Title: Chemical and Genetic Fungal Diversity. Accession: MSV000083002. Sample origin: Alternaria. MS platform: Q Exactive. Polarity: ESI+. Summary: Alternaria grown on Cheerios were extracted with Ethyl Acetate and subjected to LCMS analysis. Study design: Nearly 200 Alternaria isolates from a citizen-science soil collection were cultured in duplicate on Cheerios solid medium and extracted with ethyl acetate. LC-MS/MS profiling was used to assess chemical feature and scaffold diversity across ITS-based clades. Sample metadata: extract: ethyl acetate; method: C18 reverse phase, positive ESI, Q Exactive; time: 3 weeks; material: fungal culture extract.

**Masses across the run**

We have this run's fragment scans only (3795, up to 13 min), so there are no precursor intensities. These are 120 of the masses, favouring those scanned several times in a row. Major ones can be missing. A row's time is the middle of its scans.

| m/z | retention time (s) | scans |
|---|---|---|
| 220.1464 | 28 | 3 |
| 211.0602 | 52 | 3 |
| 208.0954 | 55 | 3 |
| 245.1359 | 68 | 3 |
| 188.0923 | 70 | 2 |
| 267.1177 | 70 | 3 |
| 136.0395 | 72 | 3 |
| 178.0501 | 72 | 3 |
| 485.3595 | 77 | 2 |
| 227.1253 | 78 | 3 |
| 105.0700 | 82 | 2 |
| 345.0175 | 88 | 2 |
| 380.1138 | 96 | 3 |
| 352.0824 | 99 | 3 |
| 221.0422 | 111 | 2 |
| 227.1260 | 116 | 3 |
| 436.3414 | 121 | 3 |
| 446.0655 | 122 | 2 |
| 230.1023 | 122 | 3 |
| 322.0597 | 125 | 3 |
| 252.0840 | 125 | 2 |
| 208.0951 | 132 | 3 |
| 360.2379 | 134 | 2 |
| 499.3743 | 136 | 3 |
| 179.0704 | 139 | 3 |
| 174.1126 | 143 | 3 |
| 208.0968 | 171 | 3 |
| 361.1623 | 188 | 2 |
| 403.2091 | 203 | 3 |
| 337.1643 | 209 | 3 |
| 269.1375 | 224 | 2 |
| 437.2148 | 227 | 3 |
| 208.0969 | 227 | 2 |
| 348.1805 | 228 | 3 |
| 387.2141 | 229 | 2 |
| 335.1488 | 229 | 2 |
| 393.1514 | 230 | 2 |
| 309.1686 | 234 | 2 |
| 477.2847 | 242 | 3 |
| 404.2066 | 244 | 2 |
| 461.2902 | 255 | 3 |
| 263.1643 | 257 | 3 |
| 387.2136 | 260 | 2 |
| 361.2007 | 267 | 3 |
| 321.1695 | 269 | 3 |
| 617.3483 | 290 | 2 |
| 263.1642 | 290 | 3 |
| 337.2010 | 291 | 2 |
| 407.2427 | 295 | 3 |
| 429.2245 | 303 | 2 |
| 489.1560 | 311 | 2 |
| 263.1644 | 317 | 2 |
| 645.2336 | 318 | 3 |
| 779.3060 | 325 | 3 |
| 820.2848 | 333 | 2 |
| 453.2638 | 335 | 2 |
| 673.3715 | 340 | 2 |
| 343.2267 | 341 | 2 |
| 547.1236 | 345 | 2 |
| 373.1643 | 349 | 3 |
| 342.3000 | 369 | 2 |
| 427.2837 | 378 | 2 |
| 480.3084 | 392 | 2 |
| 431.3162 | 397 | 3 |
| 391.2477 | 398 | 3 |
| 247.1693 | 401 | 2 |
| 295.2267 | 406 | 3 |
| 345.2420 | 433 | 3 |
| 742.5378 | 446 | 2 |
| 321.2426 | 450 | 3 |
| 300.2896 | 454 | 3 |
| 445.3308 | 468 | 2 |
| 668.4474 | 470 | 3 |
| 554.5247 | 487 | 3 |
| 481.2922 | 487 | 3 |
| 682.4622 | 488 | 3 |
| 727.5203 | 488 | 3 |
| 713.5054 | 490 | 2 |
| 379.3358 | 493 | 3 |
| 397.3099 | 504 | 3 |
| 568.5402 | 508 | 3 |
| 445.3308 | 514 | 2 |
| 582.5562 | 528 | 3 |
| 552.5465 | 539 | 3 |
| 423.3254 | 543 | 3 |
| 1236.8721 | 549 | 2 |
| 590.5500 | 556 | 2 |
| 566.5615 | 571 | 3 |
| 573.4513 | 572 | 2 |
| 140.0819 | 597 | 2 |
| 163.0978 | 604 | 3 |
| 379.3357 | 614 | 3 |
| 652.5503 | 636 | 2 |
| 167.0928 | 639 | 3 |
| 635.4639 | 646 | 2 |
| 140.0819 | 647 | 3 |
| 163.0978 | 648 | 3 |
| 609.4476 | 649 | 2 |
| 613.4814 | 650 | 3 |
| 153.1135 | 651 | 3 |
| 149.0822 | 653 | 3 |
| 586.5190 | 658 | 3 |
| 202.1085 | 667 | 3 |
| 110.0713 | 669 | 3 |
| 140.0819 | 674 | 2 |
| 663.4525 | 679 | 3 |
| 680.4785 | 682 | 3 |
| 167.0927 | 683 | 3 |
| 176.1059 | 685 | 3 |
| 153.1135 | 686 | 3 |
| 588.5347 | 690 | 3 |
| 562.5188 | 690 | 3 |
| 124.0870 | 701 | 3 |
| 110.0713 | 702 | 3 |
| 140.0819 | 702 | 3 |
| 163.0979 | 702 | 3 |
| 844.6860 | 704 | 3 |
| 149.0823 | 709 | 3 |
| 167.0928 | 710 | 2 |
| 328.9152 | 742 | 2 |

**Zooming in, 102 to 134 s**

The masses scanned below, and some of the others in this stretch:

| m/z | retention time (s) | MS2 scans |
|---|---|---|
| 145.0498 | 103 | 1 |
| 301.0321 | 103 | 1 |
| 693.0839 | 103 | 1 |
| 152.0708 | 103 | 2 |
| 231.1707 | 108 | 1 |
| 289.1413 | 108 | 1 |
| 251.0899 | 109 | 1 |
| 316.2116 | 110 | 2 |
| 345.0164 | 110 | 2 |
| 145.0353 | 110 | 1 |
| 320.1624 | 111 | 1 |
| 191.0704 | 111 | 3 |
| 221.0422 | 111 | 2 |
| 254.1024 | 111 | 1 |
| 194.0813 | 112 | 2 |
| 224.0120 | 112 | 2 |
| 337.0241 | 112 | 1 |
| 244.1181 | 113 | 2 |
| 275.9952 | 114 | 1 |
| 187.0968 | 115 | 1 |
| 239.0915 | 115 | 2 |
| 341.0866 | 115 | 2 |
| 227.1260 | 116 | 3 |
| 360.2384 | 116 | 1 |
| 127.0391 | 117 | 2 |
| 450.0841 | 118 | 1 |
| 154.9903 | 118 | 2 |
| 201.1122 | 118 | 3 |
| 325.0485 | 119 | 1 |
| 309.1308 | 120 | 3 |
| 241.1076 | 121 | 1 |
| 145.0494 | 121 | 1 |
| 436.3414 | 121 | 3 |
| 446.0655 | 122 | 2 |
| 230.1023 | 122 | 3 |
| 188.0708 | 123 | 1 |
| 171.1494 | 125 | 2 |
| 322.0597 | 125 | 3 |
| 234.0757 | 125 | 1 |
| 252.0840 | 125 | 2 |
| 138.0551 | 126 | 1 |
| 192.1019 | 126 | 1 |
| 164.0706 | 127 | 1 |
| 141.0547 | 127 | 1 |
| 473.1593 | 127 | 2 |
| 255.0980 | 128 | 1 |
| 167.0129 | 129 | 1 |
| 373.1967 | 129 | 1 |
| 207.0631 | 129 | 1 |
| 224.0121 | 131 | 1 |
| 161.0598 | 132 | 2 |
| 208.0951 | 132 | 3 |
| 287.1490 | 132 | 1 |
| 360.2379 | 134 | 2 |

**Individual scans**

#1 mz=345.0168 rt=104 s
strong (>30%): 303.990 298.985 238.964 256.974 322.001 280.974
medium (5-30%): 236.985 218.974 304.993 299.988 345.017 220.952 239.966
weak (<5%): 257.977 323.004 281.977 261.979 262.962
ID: Reads as inorganic or metal-containing ion. (p = 0.80)

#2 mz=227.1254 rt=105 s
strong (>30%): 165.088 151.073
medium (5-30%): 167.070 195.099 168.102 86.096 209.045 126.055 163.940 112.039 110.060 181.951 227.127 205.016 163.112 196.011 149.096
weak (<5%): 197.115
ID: Losses from the precursor: CH4O to 195.099. Low-mass fragments fit 168.102 C9H14NO2+, 86.096 C5H12N+. Possible markers: 86.096 (leucine or isoleucine immonium).

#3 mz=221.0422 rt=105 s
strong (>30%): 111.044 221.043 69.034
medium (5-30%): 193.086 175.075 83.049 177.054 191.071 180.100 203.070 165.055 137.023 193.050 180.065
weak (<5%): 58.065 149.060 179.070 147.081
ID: Ion formula probably C9H10NaO5+. A better scan would help confirm this. (p = 0.76).
Peak assignments:
221.043 C9H10NaO5+ precursor
137.023 C7H5O3+ (loss of C2H5NaO2)
111.044 C6H7O2+
83.049 C5H7O+
69.034 C4H5O+

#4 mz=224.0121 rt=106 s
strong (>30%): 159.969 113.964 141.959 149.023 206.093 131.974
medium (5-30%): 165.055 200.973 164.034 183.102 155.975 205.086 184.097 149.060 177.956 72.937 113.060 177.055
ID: Probably not a sample metabolite as such: iron adduct ion, FeC7H10N3O2+. (p = 0.88)

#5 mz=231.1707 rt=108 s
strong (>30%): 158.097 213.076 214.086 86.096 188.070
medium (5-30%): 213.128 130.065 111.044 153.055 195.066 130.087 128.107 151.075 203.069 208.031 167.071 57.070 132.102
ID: Ion formula probably C11H23N2O3+. A better scan would help confirm this. Much of the strong signal is not assigned to this ion.

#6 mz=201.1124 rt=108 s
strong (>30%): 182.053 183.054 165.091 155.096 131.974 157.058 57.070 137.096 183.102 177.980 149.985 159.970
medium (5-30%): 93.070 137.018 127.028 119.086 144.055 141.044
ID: Ion C10H17O4+, likely [M+H]+ of C10H16O4; structure open.

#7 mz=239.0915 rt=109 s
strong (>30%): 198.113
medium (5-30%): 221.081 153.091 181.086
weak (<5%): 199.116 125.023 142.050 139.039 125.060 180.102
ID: Ion C12H15O5+, likely [M+H]+ of C12H14O5; structure open. Much of the strong signal is not assigned to this ion.

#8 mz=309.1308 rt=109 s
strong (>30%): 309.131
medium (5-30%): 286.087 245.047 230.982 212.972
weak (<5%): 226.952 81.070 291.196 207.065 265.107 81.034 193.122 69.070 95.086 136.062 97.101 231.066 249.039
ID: Composition C14H22NaO6+; not identified further. A better scan would help confirm this.

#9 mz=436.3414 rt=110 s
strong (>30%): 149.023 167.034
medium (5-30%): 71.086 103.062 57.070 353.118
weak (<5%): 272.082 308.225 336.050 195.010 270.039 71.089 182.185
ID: Ion C26H46NO4+, likely [M+NH4]+ of C26H42O4; structure open. (p = 0.81).
Peak assignments:
167.034 C8H7O4+
149.023 C8H5O3+
71.086 C5H11+
57.070 C4H9+
Chance of each structure for C26H42O4 [M+NH4]+:
Dinonyl phthalate, CCCCCCCCCOC(=O)c1ccccc1C(=O)OCCCCCCCCC, p=0.13
Di(2,6-dimethyl-4-heptyl) phthalate, CC(C)CC(CC(C)C)OC(=O)c1ccccc1C(=O)OC(CC(C)C)CC(C)C, p=0.04
not listed, p=0.83

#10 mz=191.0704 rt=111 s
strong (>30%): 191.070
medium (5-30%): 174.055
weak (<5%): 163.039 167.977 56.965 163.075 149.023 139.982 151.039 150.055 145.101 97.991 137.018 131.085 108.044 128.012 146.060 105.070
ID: Ion formula probably C11H11O3+. A better scan would help confirm this.

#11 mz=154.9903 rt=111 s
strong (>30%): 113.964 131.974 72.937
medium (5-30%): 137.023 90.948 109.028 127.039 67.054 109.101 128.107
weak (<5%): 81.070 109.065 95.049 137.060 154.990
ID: Probably not a sample metabolite as such: iron adduct ion, FeC4H7N2O+. (p = 0.93)

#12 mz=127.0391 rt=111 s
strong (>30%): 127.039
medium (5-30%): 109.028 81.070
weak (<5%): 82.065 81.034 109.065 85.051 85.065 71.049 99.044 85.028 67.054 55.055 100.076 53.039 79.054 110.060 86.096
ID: Losses from the precursor: H2O to 109.028, CO to 99.044, C2H2O to 85.028, CH2O2 to 81.034. Low-mass fragments fit 109.028 C6H5O2+, 99.044 C5H7O2+, 85.028 C4H5O2+, 81.034 C5H5O+, 79.054 C6H7+, 71.049 C4H7O+, 67.054 C5H7+, 55.055 C4H7+, 53.039 C4H5+.

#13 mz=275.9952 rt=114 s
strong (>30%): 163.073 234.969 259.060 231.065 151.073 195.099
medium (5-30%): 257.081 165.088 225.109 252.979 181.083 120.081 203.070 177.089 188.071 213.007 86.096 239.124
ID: Unassigned.

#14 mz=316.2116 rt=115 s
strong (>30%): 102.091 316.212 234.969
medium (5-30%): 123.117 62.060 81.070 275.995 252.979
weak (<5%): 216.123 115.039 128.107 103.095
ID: Ion C16H30NO5+, likely [M+H]+ of C16H29NO5; structure open. (p = 0.88).
Peak assignments:
316.212 C16H30NO5+ precursor
216.123 C10H18NO4+
123.117 C9H15+
102.091 C5H12NO+
81.070 C6H9+
62.060 C2H8NO+
Chance of each structure for C16H29NO5 [M+H]+:
COC(=O)CCC(=O)OCCN1C(C)(C)CC(O)CC1(C)C, p=0.11
CC1(C)CC(OC(=O)CCCC(=O)O)CC(C)(C)N1CCO (in silico), p=0.03
COC(=O)CCC(=O)OC1CC(C)(C)N(CCO)C(C)(C)C1 (in silico), p=0.03
not listed, p=0.83

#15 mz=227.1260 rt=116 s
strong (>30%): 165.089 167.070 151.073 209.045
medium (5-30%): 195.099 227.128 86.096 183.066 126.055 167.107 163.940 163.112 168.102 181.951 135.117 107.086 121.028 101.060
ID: Losses from the precursor: CH4O to 195.099. Low-mass fragments fit 167.107 C10H15O2+, 163.112 C11H15O+, 135.117 C10H15+, 107.086 C8H11+, 101.060 C5H9O2+, 86.096 C5H12N+. Possible markers: 86.096 (leucine or isoleucine immonium).

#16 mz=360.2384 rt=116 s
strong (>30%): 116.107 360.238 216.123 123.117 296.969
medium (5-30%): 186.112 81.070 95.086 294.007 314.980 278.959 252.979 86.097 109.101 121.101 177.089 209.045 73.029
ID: Ion C18H34NO6+, likely [M+H]+ of C18H33NO6; structure open. A better scan would help confirm this. (p = 0.86).
Peak assignments:
360.238 C18H34NO6+ precursor
216.123 C10H18NO4+
186.112 C9H16NO3+
123.117 C9H15+
116.107 C6H14NO+
109.101 C8H13+
95.086 C7H11+
86.097 C5H12N+
81.070 C6H9+
73.029 C3H5O2+

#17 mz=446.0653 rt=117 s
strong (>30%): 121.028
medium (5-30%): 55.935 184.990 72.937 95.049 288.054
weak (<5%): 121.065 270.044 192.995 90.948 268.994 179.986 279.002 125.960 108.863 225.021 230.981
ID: Low-mass fragments fit 95.049 C6H7O+. Formula candidates: C19H16N3O8S+, score 0.48.

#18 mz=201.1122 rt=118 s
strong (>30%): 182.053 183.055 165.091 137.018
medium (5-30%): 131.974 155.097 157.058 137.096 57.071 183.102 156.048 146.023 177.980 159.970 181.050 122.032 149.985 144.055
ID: Composition C10H17O4+; not identified further. A better scan would help confirm this. Much of the strong signal is not assigned to this ion.

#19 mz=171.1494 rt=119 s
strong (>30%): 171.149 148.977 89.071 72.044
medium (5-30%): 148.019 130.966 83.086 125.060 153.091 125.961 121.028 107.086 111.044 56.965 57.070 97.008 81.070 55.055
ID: Ion formula probably C9H19N2O+.

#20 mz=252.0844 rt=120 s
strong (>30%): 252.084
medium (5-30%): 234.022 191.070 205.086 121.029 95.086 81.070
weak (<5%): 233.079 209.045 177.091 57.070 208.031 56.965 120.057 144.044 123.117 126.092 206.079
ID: Composition C10H15NNaO5+; not identified further. Another ion of the same compound would help confirm this. (p = 0.98).
Peak assignments:
252.084 C10H15NNaO5+ precursor
206.079 C9H13NNaO3+ (loss of CH2O2)
144.044 C9H6NO+
126.092 C7H12NO+
121.029 C7H5O2+
120.057 C8H8O+•
95.086 C7H11+
81.070 C6H9+
57.070 C4H9+

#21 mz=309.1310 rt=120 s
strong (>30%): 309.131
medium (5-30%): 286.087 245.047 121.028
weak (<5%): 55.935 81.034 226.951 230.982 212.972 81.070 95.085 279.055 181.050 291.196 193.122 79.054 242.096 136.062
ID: Composition C14H22NaO6+; not identified further. A better scan would help confirm this.

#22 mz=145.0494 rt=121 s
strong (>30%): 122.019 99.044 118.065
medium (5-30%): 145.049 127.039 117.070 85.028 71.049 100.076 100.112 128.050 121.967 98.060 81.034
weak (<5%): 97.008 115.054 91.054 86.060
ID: Composition C6H9O4+; not identified further.

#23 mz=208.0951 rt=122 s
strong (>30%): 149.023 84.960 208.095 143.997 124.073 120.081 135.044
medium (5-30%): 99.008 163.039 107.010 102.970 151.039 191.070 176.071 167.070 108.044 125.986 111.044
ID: Ion formula probably C9H15NNaO3+. The call may need more than this one scan.

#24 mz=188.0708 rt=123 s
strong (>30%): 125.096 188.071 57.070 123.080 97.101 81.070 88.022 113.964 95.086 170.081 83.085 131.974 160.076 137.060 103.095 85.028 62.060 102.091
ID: Composition C11H10NO2+; not identified further. A better scan would help confirm this. Much of the strong signal is not assigned to this ion.

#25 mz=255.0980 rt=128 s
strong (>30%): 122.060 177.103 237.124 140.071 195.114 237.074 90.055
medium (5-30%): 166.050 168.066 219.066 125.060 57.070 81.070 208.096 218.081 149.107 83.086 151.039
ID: Low-mass fragments fit 168.066 C8H10NO3+, 149.107 C9H13N2+, 140.071 C7H10NO2+, 125.060 C7H9O2+, 122.060 C7H8NO+, 90.055 C3H8NO2+, 83.086 C6H11+, 81.070 C6H9+, 57.070 C4H9+.

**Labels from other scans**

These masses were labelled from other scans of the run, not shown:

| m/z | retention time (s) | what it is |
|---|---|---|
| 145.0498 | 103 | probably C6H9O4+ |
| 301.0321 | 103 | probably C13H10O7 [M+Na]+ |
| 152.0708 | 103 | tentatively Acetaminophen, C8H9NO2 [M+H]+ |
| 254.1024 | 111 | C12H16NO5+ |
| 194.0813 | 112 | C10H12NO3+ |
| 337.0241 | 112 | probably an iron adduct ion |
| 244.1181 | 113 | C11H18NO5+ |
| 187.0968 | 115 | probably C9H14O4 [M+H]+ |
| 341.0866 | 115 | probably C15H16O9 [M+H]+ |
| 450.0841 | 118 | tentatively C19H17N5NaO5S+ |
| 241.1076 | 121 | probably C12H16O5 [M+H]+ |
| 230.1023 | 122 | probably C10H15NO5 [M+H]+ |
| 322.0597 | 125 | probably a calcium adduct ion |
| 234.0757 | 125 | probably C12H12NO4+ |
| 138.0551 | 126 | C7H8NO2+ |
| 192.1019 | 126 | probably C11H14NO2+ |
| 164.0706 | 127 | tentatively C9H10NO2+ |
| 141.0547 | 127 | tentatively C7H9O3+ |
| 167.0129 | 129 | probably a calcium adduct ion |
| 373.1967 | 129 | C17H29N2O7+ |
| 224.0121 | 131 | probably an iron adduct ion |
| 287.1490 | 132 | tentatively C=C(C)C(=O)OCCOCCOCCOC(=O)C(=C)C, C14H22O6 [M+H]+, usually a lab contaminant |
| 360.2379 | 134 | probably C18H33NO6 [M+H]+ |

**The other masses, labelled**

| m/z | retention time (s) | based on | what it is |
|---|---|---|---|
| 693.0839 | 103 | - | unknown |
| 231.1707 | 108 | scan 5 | tentatively C11H23N2O3+ (the spectrum may be mixed) |
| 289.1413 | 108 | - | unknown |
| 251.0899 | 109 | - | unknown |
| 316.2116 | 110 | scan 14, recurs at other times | probably C16H29NO5 [M+H]+ (perhaps background, or a peak's tail) |
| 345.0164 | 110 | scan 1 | probably an inorganic or metal-containing ion |
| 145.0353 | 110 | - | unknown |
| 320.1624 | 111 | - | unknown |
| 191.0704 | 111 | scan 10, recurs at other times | tentatively C11H11O3+ (perhaps background, or a peak's tail) |
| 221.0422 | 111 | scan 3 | tentatively C9H10NaO5+ |
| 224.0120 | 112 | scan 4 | probably an iron adduct ion |
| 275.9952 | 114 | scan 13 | unknown |
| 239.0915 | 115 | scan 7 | probably C12H14O5 [M+H]+ (the spectrum may be mixed) |
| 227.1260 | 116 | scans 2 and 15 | unknown |
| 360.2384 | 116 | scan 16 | probably C18H33NO6 [M+H]+ |
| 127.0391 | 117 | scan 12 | unknown |
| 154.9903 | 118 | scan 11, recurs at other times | probably an iron adduct ion (perhaps background, or a peak's tail) |
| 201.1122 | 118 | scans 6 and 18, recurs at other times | probably C10H16O4 [M+H]+ (perhaps background, or a peak's tail) |
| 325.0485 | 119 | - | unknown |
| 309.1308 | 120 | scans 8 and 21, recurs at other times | probably C14H22NaO6+ (perhaps background, or a peak's tail) |
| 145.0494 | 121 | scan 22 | probably C6H9O4+ |
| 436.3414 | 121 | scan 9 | probably C26H42O4 [M+NH4]+ |
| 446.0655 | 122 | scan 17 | unknown |
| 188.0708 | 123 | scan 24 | probably C11H10NO2+ (the spectrum may be mixed) |
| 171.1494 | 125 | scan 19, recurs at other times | tentatively C9H19N2O+ (perhaps background, or a peak's tail) |
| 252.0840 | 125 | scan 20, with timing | probably [M+Na]+ of the molecule that gives 230.1023 (C10H15NO5) |
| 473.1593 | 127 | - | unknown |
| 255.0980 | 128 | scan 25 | unknown |
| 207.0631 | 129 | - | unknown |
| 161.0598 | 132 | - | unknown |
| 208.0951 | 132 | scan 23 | tentatively C9H15NNaO3+ |

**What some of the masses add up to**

- At 122 s, 2 masses probably come from one molecule, C10H15NO5: 230.1023 [M+H]+ and 252.0840 [M+Na]+.